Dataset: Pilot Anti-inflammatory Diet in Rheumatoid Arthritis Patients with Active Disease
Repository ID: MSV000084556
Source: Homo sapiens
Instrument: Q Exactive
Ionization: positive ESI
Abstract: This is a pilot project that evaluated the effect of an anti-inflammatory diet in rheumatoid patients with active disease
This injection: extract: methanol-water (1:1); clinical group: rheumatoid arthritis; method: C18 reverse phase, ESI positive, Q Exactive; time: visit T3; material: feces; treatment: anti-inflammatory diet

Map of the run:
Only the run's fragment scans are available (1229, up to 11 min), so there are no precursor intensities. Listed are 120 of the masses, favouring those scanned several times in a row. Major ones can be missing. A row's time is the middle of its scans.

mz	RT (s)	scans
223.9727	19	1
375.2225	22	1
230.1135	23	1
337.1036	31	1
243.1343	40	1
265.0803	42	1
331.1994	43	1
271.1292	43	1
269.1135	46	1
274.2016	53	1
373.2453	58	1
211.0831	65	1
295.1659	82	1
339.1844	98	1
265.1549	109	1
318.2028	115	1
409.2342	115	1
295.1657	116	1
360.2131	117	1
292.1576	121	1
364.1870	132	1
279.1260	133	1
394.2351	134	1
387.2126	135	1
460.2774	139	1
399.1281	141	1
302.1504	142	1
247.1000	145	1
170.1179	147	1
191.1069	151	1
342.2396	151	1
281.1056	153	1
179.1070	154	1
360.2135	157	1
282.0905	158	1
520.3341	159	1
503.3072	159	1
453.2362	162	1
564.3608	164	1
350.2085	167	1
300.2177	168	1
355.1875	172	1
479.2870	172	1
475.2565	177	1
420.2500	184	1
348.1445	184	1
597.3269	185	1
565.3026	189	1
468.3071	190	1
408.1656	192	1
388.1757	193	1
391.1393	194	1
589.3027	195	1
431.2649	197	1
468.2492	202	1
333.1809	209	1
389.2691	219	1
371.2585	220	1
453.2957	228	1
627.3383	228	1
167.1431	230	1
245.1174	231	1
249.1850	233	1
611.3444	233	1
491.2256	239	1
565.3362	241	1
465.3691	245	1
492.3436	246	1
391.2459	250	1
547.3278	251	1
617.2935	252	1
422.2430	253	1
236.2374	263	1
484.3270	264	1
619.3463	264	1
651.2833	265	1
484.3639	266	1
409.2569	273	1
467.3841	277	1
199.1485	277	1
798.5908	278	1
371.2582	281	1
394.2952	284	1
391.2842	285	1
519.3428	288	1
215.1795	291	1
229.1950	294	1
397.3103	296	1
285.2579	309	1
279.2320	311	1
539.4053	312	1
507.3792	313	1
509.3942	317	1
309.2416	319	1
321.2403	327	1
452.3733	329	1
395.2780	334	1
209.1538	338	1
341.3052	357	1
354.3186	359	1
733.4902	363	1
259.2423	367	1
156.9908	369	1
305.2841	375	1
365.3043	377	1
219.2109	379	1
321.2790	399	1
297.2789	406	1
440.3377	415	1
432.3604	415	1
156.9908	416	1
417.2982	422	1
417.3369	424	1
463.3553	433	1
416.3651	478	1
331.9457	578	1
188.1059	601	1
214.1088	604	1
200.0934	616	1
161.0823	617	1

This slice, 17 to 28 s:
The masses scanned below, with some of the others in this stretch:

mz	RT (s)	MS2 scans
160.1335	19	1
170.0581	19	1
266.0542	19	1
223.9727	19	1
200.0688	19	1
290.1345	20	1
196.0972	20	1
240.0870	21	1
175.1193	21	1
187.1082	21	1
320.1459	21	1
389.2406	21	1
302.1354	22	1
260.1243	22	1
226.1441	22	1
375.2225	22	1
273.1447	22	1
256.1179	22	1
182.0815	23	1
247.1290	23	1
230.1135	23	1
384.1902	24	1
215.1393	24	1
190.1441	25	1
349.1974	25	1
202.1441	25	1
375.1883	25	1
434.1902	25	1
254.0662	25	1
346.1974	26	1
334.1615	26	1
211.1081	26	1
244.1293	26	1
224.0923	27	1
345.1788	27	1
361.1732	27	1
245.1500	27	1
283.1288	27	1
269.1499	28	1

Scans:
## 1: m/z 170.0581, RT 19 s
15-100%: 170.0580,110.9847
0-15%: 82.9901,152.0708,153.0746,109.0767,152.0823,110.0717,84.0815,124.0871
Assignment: Precursor loses C3H9N to 110.9847. Tentative formulas, best first: C4H13NO4P+, score 0.32. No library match.

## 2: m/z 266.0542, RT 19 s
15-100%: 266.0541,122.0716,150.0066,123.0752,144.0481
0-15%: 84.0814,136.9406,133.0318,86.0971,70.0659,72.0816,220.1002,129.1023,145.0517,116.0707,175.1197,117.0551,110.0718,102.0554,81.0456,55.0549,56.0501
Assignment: Low-mass fragments fit 122.0716 C6H8N3+, 86.0971 C5H12N+, 84.0814 C5H10N+, 72.0816 C4H10N+, 70.0659 C4H8N+. Commonly read as 84.0814 (lysine or pipecolate immonium), though other structures fit. No formula scored well. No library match.

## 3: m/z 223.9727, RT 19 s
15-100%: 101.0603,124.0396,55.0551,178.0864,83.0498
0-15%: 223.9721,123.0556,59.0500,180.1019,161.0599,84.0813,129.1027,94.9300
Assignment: No formula scored well. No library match.

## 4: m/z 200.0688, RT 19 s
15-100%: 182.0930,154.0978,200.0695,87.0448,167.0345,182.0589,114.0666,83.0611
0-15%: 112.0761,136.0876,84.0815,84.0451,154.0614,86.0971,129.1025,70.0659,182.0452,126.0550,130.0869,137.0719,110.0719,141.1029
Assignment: Precursor loses H2O to 182.0589. Low-mass fragments fit 136.0876 C7H10N3+, 114.0666 C4H8N3O+, 112.0761 C6H10NO+, 87.0448 C4H7O2+, 83.0611 C4H7N2+. No formula scored well. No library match.

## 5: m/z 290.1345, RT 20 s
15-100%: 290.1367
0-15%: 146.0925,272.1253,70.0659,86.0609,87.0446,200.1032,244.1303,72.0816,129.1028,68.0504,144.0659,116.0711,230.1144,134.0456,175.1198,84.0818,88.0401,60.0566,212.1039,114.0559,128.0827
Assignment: Precursor loses H2O to 272.1253, CH2O2 to 244.1303, C2H4O2 to 230.1144, C6H10O5 to 128.0827. Best ion formula, uncertain: C11H20N3O6+. This scan alone may not settle the call.

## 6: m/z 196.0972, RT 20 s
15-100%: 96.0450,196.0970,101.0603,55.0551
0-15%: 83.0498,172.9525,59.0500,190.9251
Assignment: Ion formula C10H14NO3+; adduct and structure open.
Ranked candidates for C10H13NO3 [M+H]+:
5-(4-oxo-1-pyridinyl)pentanoic acid, O=C(O)CCCCn1ccc(=O)cc1 (0.14)
O=C([O-])CCCC[n+]1cccc(O)c1 (in silico) (0.03)
other (0.83)

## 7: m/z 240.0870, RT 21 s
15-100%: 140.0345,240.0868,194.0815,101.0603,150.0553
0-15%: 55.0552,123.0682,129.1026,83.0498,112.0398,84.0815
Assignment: C11H14NO5+; most likely C11H13NO5 as [M+H]+. No structure assigned.

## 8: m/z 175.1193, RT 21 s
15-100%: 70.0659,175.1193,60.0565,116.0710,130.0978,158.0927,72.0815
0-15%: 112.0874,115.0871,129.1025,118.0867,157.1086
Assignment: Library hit: Arginine; C6H14N4O2; [M+H]+; N=C(N)NCCCC(N)C(=O)O.

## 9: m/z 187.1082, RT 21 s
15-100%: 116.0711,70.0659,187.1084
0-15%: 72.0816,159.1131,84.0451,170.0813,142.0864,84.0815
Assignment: Ion formula C8H15N2O3+; adduct and structure open. Class: Carboxylic acids and derivatives.

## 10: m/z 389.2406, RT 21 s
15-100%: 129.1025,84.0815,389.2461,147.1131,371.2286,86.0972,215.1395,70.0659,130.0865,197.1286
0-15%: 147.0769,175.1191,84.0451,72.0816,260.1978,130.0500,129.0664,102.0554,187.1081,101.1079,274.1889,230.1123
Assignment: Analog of glutaminylleucyllysine (CC(C)CC(NC(=O)C(N)CCC(N)=O)C(=O)NC(CCCCN)C(=O)O); mass difference +0.9840, +O -HN. (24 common, 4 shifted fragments) That gives C17H32N4O6 ([M+H]+). Probably NH replaced by O (such as amide to acid); the site is not known. The scaffold is a hypothesis.

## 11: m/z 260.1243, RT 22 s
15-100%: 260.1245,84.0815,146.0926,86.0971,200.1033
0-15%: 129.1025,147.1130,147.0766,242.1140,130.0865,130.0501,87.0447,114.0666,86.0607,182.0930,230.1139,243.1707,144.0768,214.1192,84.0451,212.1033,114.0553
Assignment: Ion formula C10H18N3O5+; adduct and structure open.

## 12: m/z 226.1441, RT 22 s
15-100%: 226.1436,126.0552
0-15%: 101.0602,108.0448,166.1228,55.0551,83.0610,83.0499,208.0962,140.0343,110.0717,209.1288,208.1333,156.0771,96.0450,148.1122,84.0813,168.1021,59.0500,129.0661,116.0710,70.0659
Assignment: Precursor loses H2O to 208.1333, C2H4O2 to 166.1228. Best ion formula, uncertain: C12H20NO3+.
Ranked candidates for C12H19NO3 [M+H]+:
2-(3-cyclohexyl-5-methyl-4H-1,2-oxazol-5-yl)acetic acid, CC1(CC(=O)O)CC(C2CCCCC2)=NO1 (0.06)
5-(hept-6-ynoylamino)pentanoic acid, C#CCCCCC(=O)NCCCCC(=O)O (0.05)
6-(hex-5-ynylamino)-6-oxohexanoic acid, C#CCCCCNC(=O)CCCCC(=O)O (0.05)
2-(hept-6-ynoylamino)-3-methylbutanoic acid, C#CCCCCC(=O)NC(C(=O)O)C(C)C (0.03)
other (0.81)

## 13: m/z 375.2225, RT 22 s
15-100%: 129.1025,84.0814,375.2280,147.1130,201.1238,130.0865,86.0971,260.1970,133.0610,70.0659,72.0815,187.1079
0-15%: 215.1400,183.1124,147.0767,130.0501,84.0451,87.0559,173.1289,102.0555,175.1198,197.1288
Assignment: Low-mass fragments fit 147.1130 C6H15N2O2+, 130.0865 C6H12NO2+, 129.1025 C6H13N2O+, 86.0971 C5H12N+, 84.0814 C5H10N+. Commonly read as 86.0971 (leucine or isoleucine immonium), 84.0814 (lysine or pipecolate immonium), though other structures fit. No formula scored well. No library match.

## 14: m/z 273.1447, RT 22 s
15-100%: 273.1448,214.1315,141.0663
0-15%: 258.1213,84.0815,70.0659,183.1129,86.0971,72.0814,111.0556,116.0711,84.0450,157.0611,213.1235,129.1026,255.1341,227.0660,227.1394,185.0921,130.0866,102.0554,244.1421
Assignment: C12H21N2O5+; most likely C12H20N2O5 as [M+H]+. No structure assigned. Class: Carboxylic acids and derivatives.
Ranked candidates for C12H20N2O5 [M+H]+:
CCNC1=C(OC)C(=NCC(=O)O)CC(O)(CO)C1 (0.07)
2-[[(2R)-piperidine-2-carbonyl]amino]hexanedioic acid, O=C(O)CCCC(NC(=O)C1CCCCN1)C(=O)O (0.03)
other (0.90)

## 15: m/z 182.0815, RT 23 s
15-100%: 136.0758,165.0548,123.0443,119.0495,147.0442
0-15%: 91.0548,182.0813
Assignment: Tyrosine, C9H11NO3, [M+H]+, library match (level 2). SMILES NC(Cc1ccc(O)cc1)C(=O)O

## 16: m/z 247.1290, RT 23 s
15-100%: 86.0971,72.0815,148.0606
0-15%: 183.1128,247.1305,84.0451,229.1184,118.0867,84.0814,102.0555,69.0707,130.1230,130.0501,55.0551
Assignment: Precursor loses CH2O2 + H2O to 183.1128. Likely Val-Glu, CC(C)C(N)C(=O)NC(CCC(=O)O)C(=O)O or a close isomer (C10H18N2O5, [M+H]+). Class: Carboxylic acids and derivatives.

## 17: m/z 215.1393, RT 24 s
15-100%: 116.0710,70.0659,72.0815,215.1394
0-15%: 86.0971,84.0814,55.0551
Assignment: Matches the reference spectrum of Valylproline. Formula C10H18N2O3, ion [M+H]+, structure CC(C)C(N)C(=O)N1CCCC1C(=O)O.

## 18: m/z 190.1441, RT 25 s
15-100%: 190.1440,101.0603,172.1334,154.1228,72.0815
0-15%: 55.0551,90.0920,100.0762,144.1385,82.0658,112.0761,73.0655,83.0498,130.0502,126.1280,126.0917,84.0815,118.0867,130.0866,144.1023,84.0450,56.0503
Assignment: C9H20NO3+; most likely C9H19NO3 as [M+H]+. No structure assigned.
Ranked candidates for C9H19NO3 [M+H]+:
CC(O)C(C)NCCCCC(=O)O (in silico) (0.08)
5-(4-hydroxybutylamino)pentanoic acid, O=C(O)CCCCNCCCCO (0.07)
other (0.85)

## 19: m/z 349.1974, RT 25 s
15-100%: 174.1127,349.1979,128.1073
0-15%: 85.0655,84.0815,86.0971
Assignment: C15H29N2O7+; most likely C15H28N2O7 as [M+H]+. No structure assigned.

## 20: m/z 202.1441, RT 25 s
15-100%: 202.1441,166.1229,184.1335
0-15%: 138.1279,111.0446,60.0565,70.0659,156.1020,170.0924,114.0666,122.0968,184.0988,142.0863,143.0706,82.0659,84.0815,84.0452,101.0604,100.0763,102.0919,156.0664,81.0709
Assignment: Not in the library, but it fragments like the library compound (CC(O)CNCCCCCC(=O)O) offset by +12.0000 = +C. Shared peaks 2, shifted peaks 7. Likely C10H19NO3, observed as [M+H]+. The link is tentative.

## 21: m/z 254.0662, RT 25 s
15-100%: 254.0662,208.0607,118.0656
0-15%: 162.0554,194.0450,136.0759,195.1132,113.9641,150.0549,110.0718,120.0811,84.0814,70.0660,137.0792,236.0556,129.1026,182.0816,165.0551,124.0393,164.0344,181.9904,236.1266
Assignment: C11H12NO6+; most likely C11H11NO6 as [M+H]+. No structure assigned.

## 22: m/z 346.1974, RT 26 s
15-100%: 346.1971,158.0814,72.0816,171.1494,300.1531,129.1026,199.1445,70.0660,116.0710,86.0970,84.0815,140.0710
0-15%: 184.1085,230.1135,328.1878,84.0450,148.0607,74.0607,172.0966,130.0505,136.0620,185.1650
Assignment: C15H28N3O6+; most likely C15H27N3O6 as [M+H]+. No structure assigned.
Ranked candidates for C15H27N3O6 [M+H]+:
Val-Val-Glu, CC(C)C(N)C(=O)NC(C(=O)NC(CCC(=O)O)C(=O)O)C(C)C (0.13)
Val-Glu-Val, CC(C)C(N)C(=O)NC(CCC(=O)O)C(=O)NC(C(=O)O)C(C)C (0.03)
other (0.84)

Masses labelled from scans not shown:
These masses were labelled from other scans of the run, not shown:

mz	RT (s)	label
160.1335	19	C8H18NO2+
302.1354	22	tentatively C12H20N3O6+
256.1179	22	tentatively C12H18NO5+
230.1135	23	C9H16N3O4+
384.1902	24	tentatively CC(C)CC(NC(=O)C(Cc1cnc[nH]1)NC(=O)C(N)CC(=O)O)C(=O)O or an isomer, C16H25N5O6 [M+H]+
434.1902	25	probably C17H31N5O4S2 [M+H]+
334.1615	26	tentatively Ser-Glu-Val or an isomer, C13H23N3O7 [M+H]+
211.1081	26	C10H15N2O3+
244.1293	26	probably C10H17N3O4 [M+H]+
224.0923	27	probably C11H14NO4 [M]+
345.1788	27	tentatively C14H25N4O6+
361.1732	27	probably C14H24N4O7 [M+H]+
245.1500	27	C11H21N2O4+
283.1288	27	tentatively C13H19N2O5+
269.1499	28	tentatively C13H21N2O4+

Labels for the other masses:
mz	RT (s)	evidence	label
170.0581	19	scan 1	unknown
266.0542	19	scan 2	unknown
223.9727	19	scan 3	unknown
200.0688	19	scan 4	unknown
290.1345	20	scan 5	tentatively C11H20N3O6+
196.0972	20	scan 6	C10H14NO3+
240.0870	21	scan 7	probably C11H13NO5 [M+H]+
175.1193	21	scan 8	putatively Arginine, C6H14N4O2 [M+H]+
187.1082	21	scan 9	C8H15N2O3+
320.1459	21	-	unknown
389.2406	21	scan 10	probably C17H32N4O6 [M+H]+
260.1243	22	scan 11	C10H18N3O5+
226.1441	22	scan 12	tentatively C12H20NO3+
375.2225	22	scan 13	unknown
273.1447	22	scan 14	probably C12H20N2O5 [M+H]+
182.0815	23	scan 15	putatively Tyrosine, C9H11NO3 [M+H]+
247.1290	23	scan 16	likely Val-Glu or an isomer, C10H18N2O5 [M+H]+
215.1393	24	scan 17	putatively Valylproline, C10H18N2O3 [M+H]+
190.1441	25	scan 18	probably C9H19NO3 [M+H]+
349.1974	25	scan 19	probably C15H28N2O7 [M+H]+
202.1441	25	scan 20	probably C10H19NO3 [M+H]+
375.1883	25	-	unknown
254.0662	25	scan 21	probably C11H11NO6 [M+H]+
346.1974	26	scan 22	probably C15H27N3O6 [M+H]+